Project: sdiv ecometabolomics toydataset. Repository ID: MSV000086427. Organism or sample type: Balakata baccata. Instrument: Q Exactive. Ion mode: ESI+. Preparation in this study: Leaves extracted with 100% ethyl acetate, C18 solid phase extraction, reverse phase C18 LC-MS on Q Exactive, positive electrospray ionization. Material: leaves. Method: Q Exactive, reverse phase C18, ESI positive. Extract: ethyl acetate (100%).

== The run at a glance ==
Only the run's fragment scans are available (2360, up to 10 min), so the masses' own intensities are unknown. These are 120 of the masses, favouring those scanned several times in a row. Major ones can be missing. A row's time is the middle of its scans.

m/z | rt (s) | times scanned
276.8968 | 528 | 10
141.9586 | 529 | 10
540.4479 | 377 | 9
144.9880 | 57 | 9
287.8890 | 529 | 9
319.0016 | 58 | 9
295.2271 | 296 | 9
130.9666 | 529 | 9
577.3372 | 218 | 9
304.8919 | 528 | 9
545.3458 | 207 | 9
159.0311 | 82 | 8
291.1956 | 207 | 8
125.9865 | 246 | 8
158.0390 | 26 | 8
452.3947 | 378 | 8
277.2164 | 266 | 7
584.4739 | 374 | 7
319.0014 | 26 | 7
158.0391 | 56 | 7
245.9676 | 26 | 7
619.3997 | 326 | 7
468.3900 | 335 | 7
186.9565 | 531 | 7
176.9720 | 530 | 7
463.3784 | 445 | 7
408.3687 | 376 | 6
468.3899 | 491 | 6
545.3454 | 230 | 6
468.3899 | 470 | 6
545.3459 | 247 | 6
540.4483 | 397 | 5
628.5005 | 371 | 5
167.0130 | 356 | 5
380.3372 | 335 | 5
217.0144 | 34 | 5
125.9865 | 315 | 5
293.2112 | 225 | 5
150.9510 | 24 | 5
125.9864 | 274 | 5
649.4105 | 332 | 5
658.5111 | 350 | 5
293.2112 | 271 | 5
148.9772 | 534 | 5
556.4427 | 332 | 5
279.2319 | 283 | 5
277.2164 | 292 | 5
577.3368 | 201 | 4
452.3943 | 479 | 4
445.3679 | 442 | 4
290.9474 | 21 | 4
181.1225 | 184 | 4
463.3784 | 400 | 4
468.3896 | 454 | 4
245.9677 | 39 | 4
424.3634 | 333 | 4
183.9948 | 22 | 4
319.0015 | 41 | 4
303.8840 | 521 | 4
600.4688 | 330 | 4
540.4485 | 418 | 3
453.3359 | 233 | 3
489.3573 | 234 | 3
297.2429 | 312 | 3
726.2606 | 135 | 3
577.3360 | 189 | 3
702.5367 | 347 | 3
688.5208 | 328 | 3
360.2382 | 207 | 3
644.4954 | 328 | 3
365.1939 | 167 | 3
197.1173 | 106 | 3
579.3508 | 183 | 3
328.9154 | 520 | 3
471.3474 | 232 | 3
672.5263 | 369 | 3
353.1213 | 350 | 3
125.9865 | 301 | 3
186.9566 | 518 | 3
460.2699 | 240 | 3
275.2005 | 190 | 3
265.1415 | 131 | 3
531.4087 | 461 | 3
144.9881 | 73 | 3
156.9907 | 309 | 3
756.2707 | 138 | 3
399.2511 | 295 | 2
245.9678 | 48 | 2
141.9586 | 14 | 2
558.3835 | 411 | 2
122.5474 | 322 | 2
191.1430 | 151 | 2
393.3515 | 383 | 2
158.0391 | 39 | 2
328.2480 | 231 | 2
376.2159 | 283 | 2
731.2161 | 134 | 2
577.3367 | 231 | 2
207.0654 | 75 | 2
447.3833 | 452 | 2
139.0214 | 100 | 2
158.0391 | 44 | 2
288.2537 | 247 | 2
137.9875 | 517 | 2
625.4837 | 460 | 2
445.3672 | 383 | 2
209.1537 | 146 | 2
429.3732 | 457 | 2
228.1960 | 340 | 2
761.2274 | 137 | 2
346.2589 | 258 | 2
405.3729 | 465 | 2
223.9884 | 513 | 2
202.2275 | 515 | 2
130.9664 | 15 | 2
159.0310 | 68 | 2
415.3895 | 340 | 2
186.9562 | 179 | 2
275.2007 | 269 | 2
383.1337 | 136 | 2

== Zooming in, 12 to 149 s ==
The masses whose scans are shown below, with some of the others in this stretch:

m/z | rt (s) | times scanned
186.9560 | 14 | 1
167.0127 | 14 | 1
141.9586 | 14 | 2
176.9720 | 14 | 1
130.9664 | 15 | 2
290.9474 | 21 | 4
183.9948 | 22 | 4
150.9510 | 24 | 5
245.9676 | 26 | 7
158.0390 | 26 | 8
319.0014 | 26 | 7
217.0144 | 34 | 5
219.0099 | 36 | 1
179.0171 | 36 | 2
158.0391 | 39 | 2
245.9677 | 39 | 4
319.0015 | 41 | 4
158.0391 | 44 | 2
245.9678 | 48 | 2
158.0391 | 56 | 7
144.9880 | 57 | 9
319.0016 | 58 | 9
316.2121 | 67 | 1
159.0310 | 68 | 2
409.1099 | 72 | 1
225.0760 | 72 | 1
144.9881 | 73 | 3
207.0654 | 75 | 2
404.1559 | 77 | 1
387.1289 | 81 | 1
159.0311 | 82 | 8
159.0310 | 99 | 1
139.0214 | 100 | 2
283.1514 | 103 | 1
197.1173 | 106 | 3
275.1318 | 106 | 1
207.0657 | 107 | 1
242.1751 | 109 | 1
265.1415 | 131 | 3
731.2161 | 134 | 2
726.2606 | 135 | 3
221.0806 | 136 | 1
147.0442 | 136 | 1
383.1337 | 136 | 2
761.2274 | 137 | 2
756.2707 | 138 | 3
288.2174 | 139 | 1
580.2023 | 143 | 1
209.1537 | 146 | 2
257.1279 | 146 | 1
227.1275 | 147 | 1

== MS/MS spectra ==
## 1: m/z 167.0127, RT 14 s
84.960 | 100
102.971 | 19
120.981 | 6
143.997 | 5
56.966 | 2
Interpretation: Likely inorganic or metal-containing ion. Confidence 0.80.

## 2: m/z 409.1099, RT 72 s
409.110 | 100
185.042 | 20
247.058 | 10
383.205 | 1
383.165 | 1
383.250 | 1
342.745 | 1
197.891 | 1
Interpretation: Best ion formula, uncertain: C17H22NaO10+. Confidence 0.85.
Peaks: 185.042 C6H10NaO5+; 247.058 C11H12NaO5+; 409.110 C17H22NaO10+ (precursor)
Chance of each structure for C17H22O10 [M+Na]+: COOc1ccc(C=CC(=O)OC2OC(CO)C(O)C(O)C2O)cc1OC: 0.09; COc1cc(C=CC(=O)O)c(OC2OC(CO)C(O)C(O)C2O)cc1OC: 0.05; COC(=O)CCc1cc2c(cc1OC1OC(CO)C(O)C(O)C1O)OCO2: 0.03; something else: 0.83

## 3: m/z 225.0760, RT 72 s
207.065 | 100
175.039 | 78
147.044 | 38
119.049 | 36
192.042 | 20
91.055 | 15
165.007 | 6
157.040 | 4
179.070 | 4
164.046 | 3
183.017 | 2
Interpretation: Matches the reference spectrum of Sinapic acid. Formula C11H12O5, ion [M+H]+, structure COc1cc(C=CC(=O)O)cc(OC)c1O.
Peaks: 91.055 C7H7+ benzyl/tropylium; 119.049 C8H7O+; 147.044 C9H7O2+ coumaroyl acylium; 175.039 C10H7O3+; 179.070 C10H11O3+; 192.042 C10H8O4+•; 207.065 C11H11O4+

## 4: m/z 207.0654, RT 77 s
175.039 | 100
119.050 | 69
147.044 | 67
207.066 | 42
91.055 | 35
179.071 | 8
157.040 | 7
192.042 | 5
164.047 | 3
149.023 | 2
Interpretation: Elutes with scan 3, and together they fit one molecule, C11H12O5, as [M+H]+ there and [M+H-H2O]+ here. The ion is then C11H11O4+.
Peaks: 91.055 C7H7+; 119.050 C8H7O+; 147.044 C9H7O2+; 175.039 C10H7O3+; 179.071 C10H11O3+; 207.066 C11H11O4+ (precursor)

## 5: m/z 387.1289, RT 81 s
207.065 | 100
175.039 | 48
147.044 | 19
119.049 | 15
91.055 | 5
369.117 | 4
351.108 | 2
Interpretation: C17H23O10+; most likely C17H22O10 as [M+H]+. No structure assigned. Confidence 0.99.
Peaks: 91.055 C7H7+; 119.049 C8H7O+; 147.044 C9H7O2+; 175.039 C10H7O3+; 207.065 C11H11O4+; 369.117 C17H21O9+
Chance of each structure for C17H22O10 [M+H]+: COc1cc(C=CC(=O)OCC2OC(O)C(O)C(O)C2O)cc(OC)c1O: 0.11; Sinapoylhexoside, COc1cc(C=CC(=O)OC2OC(CO)C(O)C(O)C2O)cc(OC)c1O: 0.10; something else: 0.79

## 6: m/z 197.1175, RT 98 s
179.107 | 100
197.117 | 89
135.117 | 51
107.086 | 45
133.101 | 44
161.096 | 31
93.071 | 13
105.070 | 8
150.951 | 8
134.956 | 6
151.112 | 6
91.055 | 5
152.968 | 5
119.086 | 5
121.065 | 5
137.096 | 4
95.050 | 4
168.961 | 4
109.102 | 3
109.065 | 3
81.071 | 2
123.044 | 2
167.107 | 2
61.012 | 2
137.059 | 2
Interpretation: Loliolide, C11H16O3, [M+H]+, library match (level 2). SMILES C12(C)CC(O)CC(C)(C)C1=CC(=O)O2 No standard was run, so an isomer is possible.
Peaks: 81.071 C6H9+; 91.055 C7H7+; 93.071 C7H9+; 95.050 C6H7O+; 105.070 C8H9+; 107.086 C8H11+; 109.065 C7H9O+; 109.102 C8H13+; 119.086 C9H11+; 121.065 C8H9O+; 123.044 C7H7O2+; 133.101 C10H13+; 135.117 C10H15+; 137.059 C8H9O2+; 137.096 C9H13O+; 151.112 C10H15O+; 161.096 C11H13O+; 179.107 C11H15O2+; 197.117 C11H17O3+ (precursor)

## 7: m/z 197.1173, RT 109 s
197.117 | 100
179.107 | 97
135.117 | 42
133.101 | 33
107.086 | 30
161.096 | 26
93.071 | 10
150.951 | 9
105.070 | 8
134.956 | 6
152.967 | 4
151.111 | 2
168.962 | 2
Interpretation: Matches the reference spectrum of Loliolide. Formula C11H16O3, ion [M+H]+, structure CC1(C)CC(O)CC2(C)OC(=O)C=C12.
Peaks: 93.071 C7H9+; 105.070 C8H9+; 107.086 C8H11+; 133.101 C10H13+; 135.117 C10H15+; 151.111 C10H15O+; 161.096 C11H13O+; 179.107 C11H15O2+; 197.117 C11H17O3+ (precursor)

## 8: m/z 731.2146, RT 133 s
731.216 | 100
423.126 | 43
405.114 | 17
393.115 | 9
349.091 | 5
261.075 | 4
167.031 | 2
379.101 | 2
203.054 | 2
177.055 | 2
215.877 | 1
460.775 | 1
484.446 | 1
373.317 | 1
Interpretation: C33H40NaO17+; most likely C33H40O17 as [M+Na]+. No structure assigned. Confidence 0.98.
Peaks: 379.101 C16H20NaO9+; 405.114 C18H22NaO9+; 423.126 C18H24NaO10+; 731.216 C33H40NaO17+ (precursor)
Chance of each structure for C33H40O17 [M+Na]+: COc1cc(C=CC(=O)OC2C(O)C(CO)OC2(CO)OC2OC(COC(=O)C=Cc3ccc(O)cc3)C(O)C(O)C2O)cc(OC)c1OC: 0.44; COc1cc(C=CC(=O)OC2C(O)C(CO)OC2(CO)OC2OC(COC(=O)c3ccccc3)C(OC(C)=O)C(O)C2O)cc(OC)c1OC: 0.06; something else: 0.50

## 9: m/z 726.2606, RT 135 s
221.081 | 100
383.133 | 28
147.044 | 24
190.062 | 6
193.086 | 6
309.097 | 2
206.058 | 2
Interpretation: Appears at about the same time as scan 8, and together they fit one molecule, C33H40O17, as [M+Na]+ there and [M+NH4]+ here. The ion is then C33H44NO17+.
Peaks: 147.044 C9H7O2+; 193.086 C11H13O3+; 221.081 C12H13O4+; 309.097 C15H17O7+; 383.133 C18H23O9+

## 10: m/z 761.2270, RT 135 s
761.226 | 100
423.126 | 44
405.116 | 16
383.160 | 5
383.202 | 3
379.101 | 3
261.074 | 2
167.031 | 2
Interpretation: C34H42NaO18+; most likely C34H42O18 as [M+Na]+. No structure assigned. Confidence 0.99.
Peaks: 383.202 C27H27O2+; 405.116 C18H22NaO9+; 423.126 C18H24NaO10+; 761.226 C34H42NaO18+ (precursor)
Chance of each structure for C34H42O18 [M+Na]+: COc1cc(C=CC(=O)OCC2OC(OC3(CO)OC(CO)C(O)C3OC(=O)C=Cc3cc(OC)c(OC)c(OC)c3)C(O)C(O)C2O)ccc1O: 0.17; COc1cc(C=CC(=O)OC2C(O)C(CO)OC2(CO)OC2OC(COC(=O)C=Cc3cc(OC)c(OC)c(OC)c3)C(O)C(O)C2O)ccc1O (in silico): 0.05; something else: 0.78

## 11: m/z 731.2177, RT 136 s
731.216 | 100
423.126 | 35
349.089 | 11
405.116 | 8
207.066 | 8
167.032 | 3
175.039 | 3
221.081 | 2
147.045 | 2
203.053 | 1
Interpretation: C33H40NaO17+; most likely C33H40O17 as [M+Na]+. No structure assigned. Confidence 0.97.
Peaks: 147.045 C9H7O2+; 167.032 C6H8NaO4+; 175.039 C10H7O3+; 207.066 C11H11O4+; 221.081 C12H13O4+; 349.089 C15H18NaO8+; 405.116 C18H22NaO9+; 423.126 C18H24NaO10+; 731.216 C33H40NaO17+ (precursor)
Chance of each structure for C33H40O17 [M+Na]+: COc1cc(C=CC(=O)OC2C(O)C(CO)OC2(CO)OC2OC(COC(=O)C=Cc3ccc(O)cc3)C(O)C(O)C2O)cc(OC)c1OC: 0.44; COc1cc(C=CC(=O)OC2C(O)C(CO)OC2(CO)OC2OC(COC(=O)c3ccccc3)C(OC(C)=O)C(O)C2O)cc(OC)c1OC: 0.06; something else: 0.50

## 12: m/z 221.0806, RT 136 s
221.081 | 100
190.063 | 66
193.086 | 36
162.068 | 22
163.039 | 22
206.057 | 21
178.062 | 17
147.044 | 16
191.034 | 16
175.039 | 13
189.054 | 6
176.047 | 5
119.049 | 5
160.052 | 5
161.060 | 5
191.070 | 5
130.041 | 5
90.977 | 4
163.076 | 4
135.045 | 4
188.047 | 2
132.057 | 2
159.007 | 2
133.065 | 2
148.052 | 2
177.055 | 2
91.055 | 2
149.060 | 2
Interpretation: Ion formula C12H13O4+; adduct and structure open. Confidence 1.00. Class: Cinnamic acids and derivatives.
Peaks: 119.049 C8H7O+; 135.045 C8H7O2+; 147.044 C9H7O2+; 161.060 C10H9O2+; 162.068 C10H10O2+•; 163.039 C9H7O3+; 163.076 C10H11O2+; 175.039 C10H7O3+; 178.062 C10H10O3+•; 189.054 C11H9O3+; 190.063 C11H10O3+•; 191.034 C10H7O4+; 191.070 C11H11O3+; 193.086 C11H13O3+; 206.057 C11H10O4+•; 221.081 C12H13O4+ (precursor)

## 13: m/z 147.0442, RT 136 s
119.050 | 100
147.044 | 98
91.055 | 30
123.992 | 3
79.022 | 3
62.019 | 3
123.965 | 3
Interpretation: Ion formula C9H7O2+; adduct and structure open. Confidence 1.00.
Peaks: 91.055 C7H7+; 119.050 C8H7O+; 147.044 C9H7O2+ (precursor)

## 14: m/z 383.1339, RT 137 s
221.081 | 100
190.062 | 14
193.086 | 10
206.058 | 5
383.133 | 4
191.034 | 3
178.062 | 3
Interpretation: Ion formula C18H23O9+; adduct and structure open. Confidence 1.00. Class: Cinnamic acids and derivatives.
Peaks: 190.062 C11H10O3+•; 193.086 C11H13O3+; 221.081 C12H13O4+; 383.133 C18H23O9+ (precursor)

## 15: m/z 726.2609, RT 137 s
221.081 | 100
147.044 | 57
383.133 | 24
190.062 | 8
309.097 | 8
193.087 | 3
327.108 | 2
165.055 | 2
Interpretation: Appears at about the same time as scan 8, and the two masses fit one molecule, C33H40O17, as [M+Na]+ there and [M+NH4]+ here. The ion is then C33H44NO17+.
Peaks: 147.044 C9H7O2+; 165.055 C9H9O3+; 193.087 C11H13O3+; 221.081 C12H13O4+; 309.097 C15H17O7+; 327.108 C15H19O8+; 383.133 C18H23O9+

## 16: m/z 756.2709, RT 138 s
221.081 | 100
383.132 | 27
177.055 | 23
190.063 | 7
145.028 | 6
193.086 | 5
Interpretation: Comes out with scan 10, and together they fit one molecule, C34H42O18, as [M+Na]+ there and [M+NH4]+ here. The ion is then C34H46NO18+.
Peaks: 145.028 C9H5O2+; 177.055 C10H9O3+; 193.086 C11H13O3+; 221.081 C12H13O4+; 383.132 C28H17NO+•

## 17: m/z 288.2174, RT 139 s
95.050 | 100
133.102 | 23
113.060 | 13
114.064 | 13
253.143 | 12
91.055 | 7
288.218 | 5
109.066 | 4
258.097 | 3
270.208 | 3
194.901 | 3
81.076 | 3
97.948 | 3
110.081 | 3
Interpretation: Ion formula C15H30NO4+; adduct and structure open. Confidence 0.93.
Peaks: 91.055 C7H7+; 95.050 C6H7O+; 113.060 C6H9O2+; 133.102 C10H13+; 288.218 C15H30NO4+ (precursor)

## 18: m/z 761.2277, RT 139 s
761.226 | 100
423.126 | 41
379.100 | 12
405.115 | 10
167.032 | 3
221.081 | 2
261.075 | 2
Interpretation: C34H42NaO18+; most likely C34H42O18 as [M+Na]+. No structure assigned. Confidence 0.99. Class: Cinnamic acids and derivatives.
Peaks: 167.032 C6H8NaO4+; 221.081 C12H13O4+; 261.075 C12H14NaO5+; 379.100 C16H20NaO9+; 423.126 C18H24NaO10+; 761.226 C34H42NaO18+ (precursor)
Chance of each structure for C34H42O18 [M+Na]+: COc1cc(C=CC(=O)OCC2OC(OC3(CO)OC(CO)C(O)C3OC(=O)C=Cc3cc(OC)c(OC)c(OC)c3)C(O)C(O)C2O)ccc1O: 0.17; COc1cc(C=CC(=O)OC2C(O)C(CO)OC2(CO)OC2OC(COC(=O)C=Cc3cc(OC)c(OC)c(OC)c3)C(O)C(O)C2O)ccc1O (in silico): 0.05; something else: 0.78

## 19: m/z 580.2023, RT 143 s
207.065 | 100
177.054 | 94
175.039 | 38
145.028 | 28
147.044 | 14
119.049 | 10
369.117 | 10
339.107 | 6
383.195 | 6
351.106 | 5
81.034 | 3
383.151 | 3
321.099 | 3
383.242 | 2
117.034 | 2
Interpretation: C27H34NO13+; most likely C27H30O13 as [M+NH4]+. No structure assigned. Confidence 1.00.
Peaks: 119.049 C8H7O+; 145.028 C9H5O2+; 147.044 C9H7O2+; 175.039 C10H7O3+; 177.054 C10H9O3+; 207.065 C11H11O4+; 339.107 C16H19O8+; 369.117 C17H21O9+
Chance of each structure for C27H30O13 [M+NH4]+: COc1cc(C=CC(=O)OC2OC(COC(=O)C=Cc3cc(OC)c(O)c(OC)c3)C(O)C(O)C2O)ccc1O (in silico): 0.15; COc1cc(C=CC(=O)OCC2OC(OC(=O)C=Cc3cc(OC)c(O)c(OC)c3)C(O)C(O)C2O)ccc1O (in silico): 0.05; something else: 0.80

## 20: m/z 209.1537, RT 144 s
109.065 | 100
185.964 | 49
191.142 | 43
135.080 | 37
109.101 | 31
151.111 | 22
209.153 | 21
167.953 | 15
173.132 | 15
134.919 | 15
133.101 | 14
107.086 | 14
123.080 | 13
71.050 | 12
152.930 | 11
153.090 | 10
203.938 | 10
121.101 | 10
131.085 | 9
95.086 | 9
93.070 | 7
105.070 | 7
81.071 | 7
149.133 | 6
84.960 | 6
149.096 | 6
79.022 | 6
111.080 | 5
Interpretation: Ion formula C13H21O2+; adduct and structure open. Confidence 1.00.
Peaks: 71.050 C4H7O+; 81.071 C6H9+; 93.070 C7H9+; 95.086 C7H11+; 105.070 C8H9+; 107.086 C8H11+; 109.065 C7H9O+; 109.101 C8H13+; 111.080 C7H11O+; 121.101 C9H13+; 123.080 C8H11O+; 131.085 C10H11+; 133.101 C10H13+; 135.080 C9H11O+; 149.096 C10H13O+; 149.133 C11H17+; 151.111 C10H15O+; 153.090 C9H13O2+; 173.132 C13H17+; 191.142 C13H19O+; 209.153 C13H21O2+ (precursor)

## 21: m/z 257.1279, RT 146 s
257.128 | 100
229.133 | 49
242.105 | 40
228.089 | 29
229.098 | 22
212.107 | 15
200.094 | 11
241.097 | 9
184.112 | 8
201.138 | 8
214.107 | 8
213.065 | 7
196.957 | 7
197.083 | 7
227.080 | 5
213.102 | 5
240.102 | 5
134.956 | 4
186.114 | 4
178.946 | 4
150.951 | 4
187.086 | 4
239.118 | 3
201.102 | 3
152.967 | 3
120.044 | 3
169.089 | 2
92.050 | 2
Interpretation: Ion formula C15H17N2O2+; adduct and structure open. Confidence 1.00.
Peaks: 120.044 C7H6NO+; 184.112 C13H14N+; 187.086 C11H11N2O+; 197.083 C13H11NO+•; 200.094 C12H12N2O+•; 201.102 C12H13N2O+; 201.138 C13H17N2+; 212.107 C14H14NO+; 213.102 C13H13N2O+; 228.089 C13H12N2O2+•; 229.098 C13H13N2O2+; 229.133 C14H17N2O+; 239.118 C15H15N2O+; 240.102 C15H14NO2+; 241.097 C14H13N2O2+; 242.105 C14H14N2O2+•; 257.128 C15H17N2O2+ (precursor)

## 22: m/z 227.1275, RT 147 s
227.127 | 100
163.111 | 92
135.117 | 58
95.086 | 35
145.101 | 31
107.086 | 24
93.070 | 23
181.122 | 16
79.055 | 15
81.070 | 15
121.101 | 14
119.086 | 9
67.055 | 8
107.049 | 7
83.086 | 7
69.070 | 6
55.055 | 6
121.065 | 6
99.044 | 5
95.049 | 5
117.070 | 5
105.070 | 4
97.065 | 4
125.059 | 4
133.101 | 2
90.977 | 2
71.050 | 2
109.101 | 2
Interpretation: C12H19O4+; most likely C12H18O4 as [M+H]+. No structure assigned. Confidence 0.92.
Peaks: 55.055 C4H7+; 67.055 C5H7+; 69.070 C5H9+; 79.055 C6H7+; 81.070 C6H9+; 83.086 C6H11+; 93.070 C7H9+; 95.049 C6H7O+; 95.086 C7H11+; 97.065 C6H9O+; 99.044 C5H7O2+; 105.070 C8H9+; 107.049 C7H7O+; 107.086 C8H11+; 117.070 C9H9+; 119.086 C9H11+; 121.065 C8H9O+; 121.101 C9H13+; 125.059 C7H9O2+; 135.117 C10H15+; 145.101 C11H13+; 163.111 C11H15O+; 181.122 C11H17O2+; 227.127 C12H19O4+ (precursor)

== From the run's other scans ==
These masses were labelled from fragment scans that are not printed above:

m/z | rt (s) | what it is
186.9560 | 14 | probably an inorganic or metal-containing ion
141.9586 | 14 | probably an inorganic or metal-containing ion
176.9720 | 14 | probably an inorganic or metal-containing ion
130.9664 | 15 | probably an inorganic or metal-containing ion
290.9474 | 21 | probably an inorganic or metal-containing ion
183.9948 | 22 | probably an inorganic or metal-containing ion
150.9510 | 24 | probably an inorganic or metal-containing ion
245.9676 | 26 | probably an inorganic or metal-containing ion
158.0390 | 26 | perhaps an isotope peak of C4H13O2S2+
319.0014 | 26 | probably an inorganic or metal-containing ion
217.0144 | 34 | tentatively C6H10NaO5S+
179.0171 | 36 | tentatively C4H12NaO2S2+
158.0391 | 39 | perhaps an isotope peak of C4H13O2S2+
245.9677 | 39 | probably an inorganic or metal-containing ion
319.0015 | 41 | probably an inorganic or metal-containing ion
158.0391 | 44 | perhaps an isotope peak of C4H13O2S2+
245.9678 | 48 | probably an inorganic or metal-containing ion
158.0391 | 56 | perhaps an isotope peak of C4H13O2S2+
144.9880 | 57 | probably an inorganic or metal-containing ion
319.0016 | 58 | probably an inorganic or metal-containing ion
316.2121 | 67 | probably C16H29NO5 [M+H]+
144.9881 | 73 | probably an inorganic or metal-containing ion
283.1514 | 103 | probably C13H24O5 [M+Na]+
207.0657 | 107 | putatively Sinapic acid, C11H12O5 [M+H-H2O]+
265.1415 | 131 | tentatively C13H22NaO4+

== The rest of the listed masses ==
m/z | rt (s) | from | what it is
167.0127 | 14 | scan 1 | probably an inorganic or metal-containing ion
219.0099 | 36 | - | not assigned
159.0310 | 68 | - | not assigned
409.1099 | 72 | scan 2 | tentatively C17H22NaO10+
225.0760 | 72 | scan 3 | putatively Sinapic acid, C11H12O5 [M+H]+
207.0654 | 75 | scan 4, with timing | probably [M+H-H2O]+ of the molecule that gives 225.0760 (putatively Sinapic acid)
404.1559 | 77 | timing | probably [M+NH4]+ of the molecule that gives 387.1289 (C17H22O10)
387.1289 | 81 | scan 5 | probably C17H22O10 [M+H]+
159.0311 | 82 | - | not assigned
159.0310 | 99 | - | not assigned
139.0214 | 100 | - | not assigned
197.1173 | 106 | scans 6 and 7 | putatively Loliolide, C11H16O3 [M+H]+
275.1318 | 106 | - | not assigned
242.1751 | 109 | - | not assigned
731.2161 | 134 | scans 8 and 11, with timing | probably [M+Na]+ of the molecule that gives 726.2606 (C33H40O17)
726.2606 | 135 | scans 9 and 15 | probably C33H40O17 [M+NH4]+
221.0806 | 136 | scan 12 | C12H13O4+
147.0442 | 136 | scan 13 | C9H7O2+
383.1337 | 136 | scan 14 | C18H23O9+
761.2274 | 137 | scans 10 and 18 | probably C34H42O18 [M+Na]+
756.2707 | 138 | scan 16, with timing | probably [M+NH4]+ of the molecule that gives 761.2274 (C34H42O18)
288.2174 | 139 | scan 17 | C15H30NO4+
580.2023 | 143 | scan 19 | probably C27H30O13 [M+NH4]+
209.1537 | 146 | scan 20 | C13H21O2+
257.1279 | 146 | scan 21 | C15H17N2O2+
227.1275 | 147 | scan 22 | probably C12H18O4 [M+H]+

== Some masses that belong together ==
- At 72 s, 2 masses probably come from one molecule, putatively Sinapic acid (C11H12O5): 225.0760 [M+H]+ and 207.0654 [M+H-H2O]+.
- At 81 s, 2 masses probably come from one molecule, C17H22O10: 387.1289 [M+H]+ and 404.1559 [M+NH4]+.
- At 135 s, 2 masses probably come from one molecule, C33H40O17: 726.2606 [M+NH4]+ and 731.2161 [M+Na]+.
- At 137 s, 2 masses probably come from one molecule, C34H42O18: 761.2274 [M+Na]+ and 756.2707 [M+NH4]+.